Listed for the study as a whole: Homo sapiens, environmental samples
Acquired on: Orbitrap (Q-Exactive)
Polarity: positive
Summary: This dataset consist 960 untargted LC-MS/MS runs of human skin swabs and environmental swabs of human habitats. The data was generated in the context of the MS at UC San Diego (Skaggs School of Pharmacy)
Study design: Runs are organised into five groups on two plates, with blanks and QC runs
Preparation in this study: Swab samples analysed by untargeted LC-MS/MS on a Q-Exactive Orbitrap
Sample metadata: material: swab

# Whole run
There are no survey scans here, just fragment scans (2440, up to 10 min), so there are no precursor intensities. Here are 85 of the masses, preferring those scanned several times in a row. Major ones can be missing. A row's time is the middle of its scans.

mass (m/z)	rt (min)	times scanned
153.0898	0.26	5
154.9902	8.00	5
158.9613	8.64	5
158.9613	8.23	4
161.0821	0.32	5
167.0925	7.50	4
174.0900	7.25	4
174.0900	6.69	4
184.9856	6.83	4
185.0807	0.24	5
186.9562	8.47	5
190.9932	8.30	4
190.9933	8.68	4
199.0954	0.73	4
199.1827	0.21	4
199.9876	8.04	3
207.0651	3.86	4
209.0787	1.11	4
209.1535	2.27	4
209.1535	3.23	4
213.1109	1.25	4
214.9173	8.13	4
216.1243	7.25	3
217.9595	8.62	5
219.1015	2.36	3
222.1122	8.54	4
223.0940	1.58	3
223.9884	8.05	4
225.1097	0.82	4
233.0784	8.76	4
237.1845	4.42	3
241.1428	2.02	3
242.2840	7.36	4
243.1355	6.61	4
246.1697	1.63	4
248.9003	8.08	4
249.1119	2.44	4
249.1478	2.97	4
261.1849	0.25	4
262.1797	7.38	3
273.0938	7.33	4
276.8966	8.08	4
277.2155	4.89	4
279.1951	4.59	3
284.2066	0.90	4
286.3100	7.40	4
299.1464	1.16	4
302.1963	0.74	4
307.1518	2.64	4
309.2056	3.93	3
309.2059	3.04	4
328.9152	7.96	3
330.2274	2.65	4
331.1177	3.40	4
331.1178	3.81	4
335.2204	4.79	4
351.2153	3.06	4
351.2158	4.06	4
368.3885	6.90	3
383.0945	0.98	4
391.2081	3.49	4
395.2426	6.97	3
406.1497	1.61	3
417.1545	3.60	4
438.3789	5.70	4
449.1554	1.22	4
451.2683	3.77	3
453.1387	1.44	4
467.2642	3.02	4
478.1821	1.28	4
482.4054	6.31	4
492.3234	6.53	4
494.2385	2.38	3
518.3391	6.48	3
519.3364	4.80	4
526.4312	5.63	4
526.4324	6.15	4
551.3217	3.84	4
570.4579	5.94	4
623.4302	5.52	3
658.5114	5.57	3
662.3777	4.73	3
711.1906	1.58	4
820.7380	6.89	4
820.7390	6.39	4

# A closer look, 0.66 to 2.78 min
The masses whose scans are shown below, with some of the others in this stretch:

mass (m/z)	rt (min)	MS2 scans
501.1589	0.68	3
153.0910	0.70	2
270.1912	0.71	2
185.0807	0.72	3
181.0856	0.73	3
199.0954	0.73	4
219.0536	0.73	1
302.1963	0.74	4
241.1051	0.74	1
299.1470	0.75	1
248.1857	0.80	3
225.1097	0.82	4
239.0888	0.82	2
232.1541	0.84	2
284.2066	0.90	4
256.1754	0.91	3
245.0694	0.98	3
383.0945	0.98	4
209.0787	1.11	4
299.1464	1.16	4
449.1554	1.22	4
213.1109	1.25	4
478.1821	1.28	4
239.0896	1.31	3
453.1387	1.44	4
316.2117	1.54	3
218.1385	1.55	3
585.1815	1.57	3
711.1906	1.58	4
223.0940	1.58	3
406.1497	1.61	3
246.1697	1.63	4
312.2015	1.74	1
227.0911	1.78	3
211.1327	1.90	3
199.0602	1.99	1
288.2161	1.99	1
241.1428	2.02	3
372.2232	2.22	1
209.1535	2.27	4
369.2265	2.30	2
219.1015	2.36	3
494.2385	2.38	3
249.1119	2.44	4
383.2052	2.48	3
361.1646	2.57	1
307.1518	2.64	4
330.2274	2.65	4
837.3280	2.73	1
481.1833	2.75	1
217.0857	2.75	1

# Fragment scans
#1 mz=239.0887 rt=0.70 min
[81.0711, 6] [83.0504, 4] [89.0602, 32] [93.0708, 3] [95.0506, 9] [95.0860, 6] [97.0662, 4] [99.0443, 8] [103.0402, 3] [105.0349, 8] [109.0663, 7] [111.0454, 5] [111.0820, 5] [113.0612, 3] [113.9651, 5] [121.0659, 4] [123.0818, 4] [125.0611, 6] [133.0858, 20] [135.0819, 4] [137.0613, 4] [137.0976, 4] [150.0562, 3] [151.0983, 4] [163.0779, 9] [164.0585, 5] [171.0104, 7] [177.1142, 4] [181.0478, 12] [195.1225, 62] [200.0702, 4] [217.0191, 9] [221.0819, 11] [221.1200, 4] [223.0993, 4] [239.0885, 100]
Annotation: The ion is C10H16NaO5+. A better scan would help confirm this.

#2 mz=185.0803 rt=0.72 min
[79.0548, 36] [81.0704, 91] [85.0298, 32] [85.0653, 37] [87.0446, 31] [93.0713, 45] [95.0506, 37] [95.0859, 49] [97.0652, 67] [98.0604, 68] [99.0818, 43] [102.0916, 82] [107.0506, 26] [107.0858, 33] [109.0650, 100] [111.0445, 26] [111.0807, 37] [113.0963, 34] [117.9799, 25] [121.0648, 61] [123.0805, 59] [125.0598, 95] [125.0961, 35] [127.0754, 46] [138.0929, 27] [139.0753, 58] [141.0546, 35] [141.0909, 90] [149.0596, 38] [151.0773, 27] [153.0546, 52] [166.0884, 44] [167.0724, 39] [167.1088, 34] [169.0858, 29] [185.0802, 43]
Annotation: Likely formula C9H12O4 ([M+H]+, ion C9H13O4+). (p = 0.80).
Peaks: 185.0802 precursor; 153.0546 C8H9O3+; 149.0596 C9H9O2+; 141.0909 C8H13O2+; 141.0546 C7H9O3+; 139.0753 C8H11O2+; 127.0754 C7H11O2+; 125.0598 C7H9O2+; 121.0648 C8H9O+; 113.0963 C7H13O+; 111.0807 C7H11O+; 111.0445 C6H7O2+; 109.0650 C7H9O+; 107.0858 C8H11+; 97.0652 C6H9O+; 95.0859 C7H11+; 87.0446 C4H7O2+; 85.0653 C5H9O+; 81.0704 C6H9+; 79.0548 C6H7+

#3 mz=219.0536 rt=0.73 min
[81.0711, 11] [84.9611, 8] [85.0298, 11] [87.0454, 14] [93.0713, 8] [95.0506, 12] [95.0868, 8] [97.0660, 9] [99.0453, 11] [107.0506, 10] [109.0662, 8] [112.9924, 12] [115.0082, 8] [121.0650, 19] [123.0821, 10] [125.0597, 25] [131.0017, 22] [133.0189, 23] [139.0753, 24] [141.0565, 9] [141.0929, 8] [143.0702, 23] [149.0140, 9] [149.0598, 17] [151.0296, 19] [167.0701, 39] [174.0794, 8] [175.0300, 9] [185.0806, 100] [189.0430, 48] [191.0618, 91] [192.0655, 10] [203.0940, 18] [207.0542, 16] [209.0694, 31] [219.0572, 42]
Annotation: Probably not a sample metabolite as such: iron adduct ion, FeC5H15N4O2+. A better scan would help confirm this. (p = 0.87)

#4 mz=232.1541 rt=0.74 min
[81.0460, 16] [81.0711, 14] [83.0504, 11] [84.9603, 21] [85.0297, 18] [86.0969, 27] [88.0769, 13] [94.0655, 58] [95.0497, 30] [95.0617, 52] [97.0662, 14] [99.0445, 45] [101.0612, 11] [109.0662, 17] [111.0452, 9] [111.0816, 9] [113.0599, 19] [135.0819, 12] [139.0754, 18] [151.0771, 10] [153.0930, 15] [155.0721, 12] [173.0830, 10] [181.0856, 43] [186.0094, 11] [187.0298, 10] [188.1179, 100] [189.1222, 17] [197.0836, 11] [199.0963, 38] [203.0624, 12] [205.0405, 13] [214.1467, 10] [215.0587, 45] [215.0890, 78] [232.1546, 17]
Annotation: Tentative composition C11H22NO4+. Some main peaks are unassigned, so the spectrum may be mixed.

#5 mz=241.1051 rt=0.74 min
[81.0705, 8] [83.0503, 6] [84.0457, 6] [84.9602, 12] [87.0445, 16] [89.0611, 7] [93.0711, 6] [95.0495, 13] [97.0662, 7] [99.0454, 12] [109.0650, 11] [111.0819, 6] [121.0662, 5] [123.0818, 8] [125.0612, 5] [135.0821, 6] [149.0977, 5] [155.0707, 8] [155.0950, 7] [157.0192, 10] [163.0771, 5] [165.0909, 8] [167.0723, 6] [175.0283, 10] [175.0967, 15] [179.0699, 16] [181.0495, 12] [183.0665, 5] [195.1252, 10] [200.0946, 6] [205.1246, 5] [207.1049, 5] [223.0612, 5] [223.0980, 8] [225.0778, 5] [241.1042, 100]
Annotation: Tentative composition C10H18NaO5+. Another ion of the same compound would help confirm this.

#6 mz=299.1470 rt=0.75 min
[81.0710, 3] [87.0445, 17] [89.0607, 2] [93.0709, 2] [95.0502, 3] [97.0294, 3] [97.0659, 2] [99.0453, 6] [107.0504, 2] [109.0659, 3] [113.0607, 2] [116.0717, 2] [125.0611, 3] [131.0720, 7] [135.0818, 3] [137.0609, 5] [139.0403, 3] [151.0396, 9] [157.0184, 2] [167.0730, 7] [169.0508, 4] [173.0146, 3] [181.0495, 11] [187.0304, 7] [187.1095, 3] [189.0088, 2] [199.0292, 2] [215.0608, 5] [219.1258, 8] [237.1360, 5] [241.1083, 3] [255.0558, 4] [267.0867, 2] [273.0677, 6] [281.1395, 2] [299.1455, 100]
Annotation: Low-mass fragments fit 87.0445 C4H7O2+. No formula scored well. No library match.

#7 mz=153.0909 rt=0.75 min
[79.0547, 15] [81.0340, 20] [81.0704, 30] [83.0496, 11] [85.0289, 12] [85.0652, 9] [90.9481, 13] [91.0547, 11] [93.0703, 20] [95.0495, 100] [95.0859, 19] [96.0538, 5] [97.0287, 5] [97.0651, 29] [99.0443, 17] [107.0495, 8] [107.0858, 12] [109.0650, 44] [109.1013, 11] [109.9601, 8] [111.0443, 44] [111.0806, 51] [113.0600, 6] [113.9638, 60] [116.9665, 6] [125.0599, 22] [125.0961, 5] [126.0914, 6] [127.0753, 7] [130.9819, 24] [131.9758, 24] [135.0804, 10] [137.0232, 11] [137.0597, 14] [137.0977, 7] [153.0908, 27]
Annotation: Likely formula C9H12O2 ([M+H]+, ion C9H13O2+). (p = 0.70).
Peaks: 137.0597 C8H9O2+; 127.0753 C7H11O2+; 125.0599 C7H9O2+; 113.0600 C6H9O2+; 111.0806 C7H11O+; 111.0443 C6H7O2+; 109.1013 C8H13+; 109.0650 C7H9O+; 107.0858 C8H11+; 107.0495 C7H7O+; 99.0443 C5H7O2+; 97.0651 C6H9O+; 97.0287 C5H5O2+; 95.0859 C7H11+; 95.0495 C6H7O+; 93.0703 C7H9+; 91.0547 C7H7+; 85.0652 C5H9O+; 85.0289 C4H5O2+; 83.0496 C5H7O+; 81.0704 C6H9+; 81.0340 C5H5O+; 79.0547 C6H7+

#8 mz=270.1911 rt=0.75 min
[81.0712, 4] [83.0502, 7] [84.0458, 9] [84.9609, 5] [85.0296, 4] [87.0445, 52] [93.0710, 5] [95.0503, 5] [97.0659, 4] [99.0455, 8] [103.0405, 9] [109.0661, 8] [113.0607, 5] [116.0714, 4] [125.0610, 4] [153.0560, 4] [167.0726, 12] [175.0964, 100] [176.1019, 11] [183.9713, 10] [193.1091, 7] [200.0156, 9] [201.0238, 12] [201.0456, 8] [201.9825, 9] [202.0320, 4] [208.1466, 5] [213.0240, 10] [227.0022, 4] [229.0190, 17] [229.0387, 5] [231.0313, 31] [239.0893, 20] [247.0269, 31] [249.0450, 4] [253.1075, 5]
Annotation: Likely formula C11H24O6 ([M+NH4]+, ion C11H28NO6+). A better scan would help confirm this. (p = 0.74).
Peaks: 175.0964 C8H15O4+; 113.0607 C6H9O2+; 87.0445 C4H7O2+

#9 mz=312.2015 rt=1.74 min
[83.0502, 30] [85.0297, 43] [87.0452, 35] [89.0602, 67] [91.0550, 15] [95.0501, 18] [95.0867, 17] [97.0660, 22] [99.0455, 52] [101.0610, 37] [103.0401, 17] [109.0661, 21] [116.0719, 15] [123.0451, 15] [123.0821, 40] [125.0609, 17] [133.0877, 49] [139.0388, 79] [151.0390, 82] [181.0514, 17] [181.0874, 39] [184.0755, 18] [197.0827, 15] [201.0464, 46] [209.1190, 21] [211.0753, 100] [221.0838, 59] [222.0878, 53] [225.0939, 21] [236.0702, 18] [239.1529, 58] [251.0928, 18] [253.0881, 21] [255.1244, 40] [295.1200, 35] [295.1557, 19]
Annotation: The ion is C13H30NO7+. A better scan would help confirm this.

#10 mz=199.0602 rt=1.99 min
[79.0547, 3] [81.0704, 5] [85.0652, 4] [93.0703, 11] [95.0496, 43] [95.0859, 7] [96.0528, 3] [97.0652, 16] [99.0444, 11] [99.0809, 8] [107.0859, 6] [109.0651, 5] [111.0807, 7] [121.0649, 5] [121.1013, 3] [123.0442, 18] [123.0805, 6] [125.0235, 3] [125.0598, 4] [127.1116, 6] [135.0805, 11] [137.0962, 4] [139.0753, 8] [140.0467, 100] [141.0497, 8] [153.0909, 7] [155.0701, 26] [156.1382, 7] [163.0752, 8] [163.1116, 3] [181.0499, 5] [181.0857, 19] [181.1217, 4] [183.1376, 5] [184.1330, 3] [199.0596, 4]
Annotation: [M+H]+ of C9H10O5; a weak lead is Syringic acid, COc1cc(C(=O)O)cc(OC)c1O or something close to it. (p = 0.52). Likely class: Benzene and substituted derivatives.
Peaks: 199.0596 precursor; 181.0499 C9H9O4+; 155.0701 C8H11O3+; 140.0467 C7H8O3+•; 125.0598 C7H9O2+; 123.0442 C7H7O2+; 121.0649 C8H9O+; 111.0807 C7H11O+; 109.0651 C7H9O+; 99.0809 C6H11O+; 99.0444 C5H7O2+; 97.0652 C6H9O+; 95.0496 C6H7O+; 93.0703 C7H9+; 81.0704 C6H9+
Chance of each structure for C9H10O5 [M+H]+: Syringic acid, COc1cc(C(=O)O)cc(OC)c1O, p=0.33; 3-Hydroxy-4,5-dimethoxybenzoic acid, COc1cc(C(=O)O)cc(O)c1OC, p=0.16; not listed, p=0.51

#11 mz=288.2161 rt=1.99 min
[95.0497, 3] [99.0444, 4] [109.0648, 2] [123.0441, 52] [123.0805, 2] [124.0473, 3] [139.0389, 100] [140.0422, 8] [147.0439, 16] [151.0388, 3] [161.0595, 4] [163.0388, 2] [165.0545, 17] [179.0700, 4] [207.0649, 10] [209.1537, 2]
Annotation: Tentative composition C15H30NO4+. Another ion of the same compound would help confirm this. (p = 0.56).
Peaks: 139.0389 C7H7O3+; 123.0441 C7H7O2+

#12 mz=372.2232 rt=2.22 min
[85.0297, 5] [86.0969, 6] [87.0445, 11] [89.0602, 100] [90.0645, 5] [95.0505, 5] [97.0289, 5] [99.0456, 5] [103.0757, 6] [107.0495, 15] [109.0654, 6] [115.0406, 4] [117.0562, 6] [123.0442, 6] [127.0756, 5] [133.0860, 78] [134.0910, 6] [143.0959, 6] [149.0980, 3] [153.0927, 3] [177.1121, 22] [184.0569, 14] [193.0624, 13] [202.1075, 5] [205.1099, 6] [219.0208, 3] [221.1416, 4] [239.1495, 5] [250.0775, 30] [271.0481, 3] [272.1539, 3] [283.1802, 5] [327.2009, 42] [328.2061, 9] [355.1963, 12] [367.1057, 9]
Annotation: Tentative composition C15H34NO9+. (p = 0.67).
Peaks: 355.1963 C15H31O9+; 327.2009 C14H31O8+; 239.1495 C10H23O6+; 202.1075 C9H16NO4+; 177.1121 C8H17O4+; 127.0756 C7H11O2+; 123.0442 C7H7O2+; 109.0654 C7H9O+; 107.0495 C7H7O+; 103.0757 C5H11O2+; 97.0289 C5H5O2+; 89.0602 C4H9O2+; 87.0445 C4H7O2+
Chance of each structure for C15H30O9 [M+NH4]+: O=C(O)CCOCCOCCOCCOCCOCCOCCO, p=0.19; O=COCCOCCOCCOCCOCCOCCOCCO (in silico), p=0.05; not listed, p=0.76

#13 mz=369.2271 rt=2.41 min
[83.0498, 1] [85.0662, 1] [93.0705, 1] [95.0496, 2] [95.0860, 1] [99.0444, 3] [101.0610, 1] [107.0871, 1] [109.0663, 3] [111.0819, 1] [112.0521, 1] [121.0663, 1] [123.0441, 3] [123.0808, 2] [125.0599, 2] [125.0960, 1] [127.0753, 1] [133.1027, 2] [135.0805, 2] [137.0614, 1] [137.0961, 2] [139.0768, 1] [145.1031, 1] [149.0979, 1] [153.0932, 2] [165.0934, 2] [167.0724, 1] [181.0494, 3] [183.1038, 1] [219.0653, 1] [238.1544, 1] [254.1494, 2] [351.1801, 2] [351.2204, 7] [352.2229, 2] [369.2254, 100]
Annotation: Likely formula C20H32O6 ([M+H]+, ion C20H33O6+).

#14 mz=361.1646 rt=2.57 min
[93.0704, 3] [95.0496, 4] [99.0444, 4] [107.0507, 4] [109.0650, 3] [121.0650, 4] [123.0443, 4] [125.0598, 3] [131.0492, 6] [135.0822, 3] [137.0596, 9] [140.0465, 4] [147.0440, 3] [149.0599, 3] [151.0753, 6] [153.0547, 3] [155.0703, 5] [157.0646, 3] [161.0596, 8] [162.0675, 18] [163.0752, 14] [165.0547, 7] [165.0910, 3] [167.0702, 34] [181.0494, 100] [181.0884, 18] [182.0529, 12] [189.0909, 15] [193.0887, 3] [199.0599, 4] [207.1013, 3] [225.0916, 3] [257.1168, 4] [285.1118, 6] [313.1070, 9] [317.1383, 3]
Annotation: The ion is C20H25O6+. (p = 0.99).
Peaks: 313.1070 C18H17O5+; 285.1118 C17H17O4+; 199.0599 C9H11O5+; 189.0909 C12H13O2+; 181.0494 C9H9O4+; 167.0702 C9H11O3+; 165.0547 C9H9O3+; 163.0752 C10H11O2+; 162.0675 C10H10O2+•; 161.0596 C10H9O2+; 155.0703 C8H11O3+; 151.0753 C9H11O2+; 137.0596 C8H9O2+; 131.0492 C9H7O+; 123.0443 C7H7O2+; 121.0650 C8H9O+; 95.0496 C6H7O+

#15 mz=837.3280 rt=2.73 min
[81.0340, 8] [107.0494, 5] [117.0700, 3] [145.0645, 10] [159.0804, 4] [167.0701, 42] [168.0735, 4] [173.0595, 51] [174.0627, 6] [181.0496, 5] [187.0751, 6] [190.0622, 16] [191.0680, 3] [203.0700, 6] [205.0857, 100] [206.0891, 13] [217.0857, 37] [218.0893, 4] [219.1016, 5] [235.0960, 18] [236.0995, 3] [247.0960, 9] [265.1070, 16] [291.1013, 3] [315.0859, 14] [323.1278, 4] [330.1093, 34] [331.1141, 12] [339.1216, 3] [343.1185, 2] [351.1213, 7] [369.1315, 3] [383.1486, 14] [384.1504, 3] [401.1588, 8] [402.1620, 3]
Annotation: The ion is C44H53O16+. (p = 1.00).
Peaks: 401.1588 C22H25O7+; 383.1486 C22H23O6+; 330.1093 C18H18O6+•; 315.0859 C17H15O6+; 265.1070 C14H17O5+; 247.0960 C14H15O4+; 235.0960 C13H15O4+; 219.1016 C13H15O3+; 217.0857 C13H13O3+; 205.0857 C12H13O3+; 203.0700 C12H11O3+; 190.0622 C11H10O3+•; 187.0751 C12H11O2+; 181.0496 C9H9O4+; 173.0595 C11H9O2+; 167.0701 C9H11O3+; 145.0645 C10H9O+; 107.0494 C7H7O+; 81.0340 C5H5O+

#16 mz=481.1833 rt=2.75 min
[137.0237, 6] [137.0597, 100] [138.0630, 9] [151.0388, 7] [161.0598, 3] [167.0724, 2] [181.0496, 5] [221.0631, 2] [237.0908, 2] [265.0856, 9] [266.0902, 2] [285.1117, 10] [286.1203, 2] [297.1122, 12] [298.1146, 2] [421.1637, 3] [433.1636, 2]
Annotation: Likely formula C27H28O8 ([M+H]+, ion C27H29O8+). (p = 0.76).
Peaks: 297.1122 C18H17O4+; 285.1117 C17H17O4+; 265.0856 C17H13O3+; 181.0496 C9H9O4+; 151.0388 C8H7O3+; 137.0597 C8H9O2+; 137.0237 C7H5O3+

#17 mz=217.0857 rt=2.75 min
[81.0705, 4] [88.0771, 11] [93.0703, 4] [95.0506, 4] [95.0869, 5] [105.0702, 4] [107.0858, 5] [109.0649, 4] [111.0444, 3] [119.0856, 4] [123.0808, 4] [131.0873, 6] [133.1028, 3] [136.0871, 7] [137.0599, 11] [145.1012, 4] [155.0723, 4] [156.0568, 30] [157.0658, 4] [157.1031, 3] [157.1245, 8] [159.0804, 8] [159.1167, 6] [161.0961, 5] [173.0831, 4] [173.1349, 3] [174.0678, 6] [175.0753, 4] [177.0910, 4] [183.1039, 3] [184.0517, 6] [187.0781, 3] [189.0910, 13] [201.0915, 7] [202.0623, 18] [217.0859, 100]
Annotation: The ion is C13H13O3+. (p = 1.00).
Peaks: 217.0859 precursor; 202.0623 C12H10O3+•; 189.0910 C12H13O2+; 184.0517 C12H8O2+•; 175.0753 C11H11O2+; 174.0678 C11H10O2+•; 161.0961 C11H13O+; 159.0804 C11H11O+; 157.0658 C11H9O+; 156.0568 C11H8O+•; 145.1012 C11H13+; 137.0599 C8H9O2+; 119.0856 C9H11+; 111.0444 C6H7O2+; 109.0649 C7H9O+; 105.0702 C8H9+; 93.0703 C7H9+; 81.0705 C6H9+

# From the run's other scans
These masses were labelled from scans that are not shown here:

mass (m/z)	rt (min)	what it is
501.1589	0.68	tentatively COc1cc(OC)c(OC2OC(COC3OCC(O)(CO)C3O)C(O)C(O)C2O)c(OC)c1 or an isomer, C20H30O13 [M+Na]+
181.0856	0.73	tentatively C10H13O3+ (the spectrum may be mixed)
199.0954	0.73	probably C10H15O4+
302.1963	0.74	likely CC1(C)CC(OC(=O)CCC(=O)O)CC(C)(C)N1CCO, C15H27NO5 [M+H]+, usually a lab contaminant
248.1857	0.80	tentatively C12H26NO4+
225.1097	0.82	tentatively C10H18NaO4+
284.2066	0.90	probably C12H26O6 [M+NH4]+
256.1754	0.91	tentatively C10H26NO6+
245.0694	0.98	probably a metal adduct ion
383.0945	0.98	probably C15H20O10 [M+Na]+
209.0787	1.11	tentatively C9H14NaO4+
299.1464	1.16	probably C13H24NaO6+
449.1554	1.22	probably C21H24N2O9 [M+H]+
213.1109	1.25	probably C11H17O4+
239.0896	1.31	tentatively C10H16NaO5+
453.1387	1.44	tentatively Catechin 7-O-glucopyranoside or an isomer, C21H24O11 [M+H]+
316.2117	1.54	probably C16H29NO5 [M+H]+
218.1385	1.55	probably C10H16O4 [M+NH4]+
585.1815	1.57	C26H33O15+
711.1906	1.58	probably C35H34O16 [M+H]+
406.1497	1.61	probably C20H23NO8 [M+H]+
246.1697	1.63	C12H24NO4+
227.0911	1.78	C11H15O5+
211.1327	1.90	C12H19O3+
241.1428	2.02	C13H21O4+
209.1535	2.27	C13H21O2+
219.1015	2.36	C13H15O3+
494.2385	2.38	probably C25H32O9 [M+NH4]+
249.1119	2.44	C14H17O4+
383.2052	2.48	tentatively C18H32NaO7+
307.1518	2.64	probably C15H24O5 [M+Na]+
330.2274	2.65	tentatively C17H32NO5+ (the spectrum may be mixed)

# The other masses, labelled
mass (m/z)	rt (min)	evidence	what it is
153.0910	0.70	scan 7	probably C9H12O2 [M+H]+
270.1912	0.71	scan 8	probably C11H24O6 [M+NH4]+
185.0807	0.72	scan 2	probably C9H12O4 [M+H]+
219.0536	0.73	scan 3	probably an iron adduct ion
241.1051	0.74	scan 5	tentatively C10H18NaO5+
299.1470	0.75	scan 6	unknown
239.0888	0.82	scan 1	probably C10H16NaO5+
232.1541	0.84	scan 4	tentatively C11H22NO4+ (the spectrum may be mixed)
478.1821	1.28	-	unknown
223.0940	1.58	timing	probably [M+Na]+ of the molecule that gives 218.1385 (C10H16O4)
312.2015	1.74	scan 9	probably C13H30NO7+
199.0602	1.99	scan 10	tentatively Syringic acid or an isomer, C9H10O5 [M+H]+
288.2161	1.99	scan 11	tentatively C15H30NO4+
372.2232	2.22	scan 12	tentatively C15H34NO9+
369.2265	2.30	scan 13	probably C20H32O6 [M+H]+
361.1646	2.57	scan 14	C20H25O6+
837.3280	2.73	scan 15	C44H53O16+
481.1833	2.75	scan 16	probably C27H28O8 [M+H]+
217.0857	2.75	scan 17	C13H13O3+

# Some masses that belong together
- At 1.55 min, 2 masses probably come from one molecule, C10H16O4: 218.1385 [M+NH4]+ and 223.0940 [M+Na]+.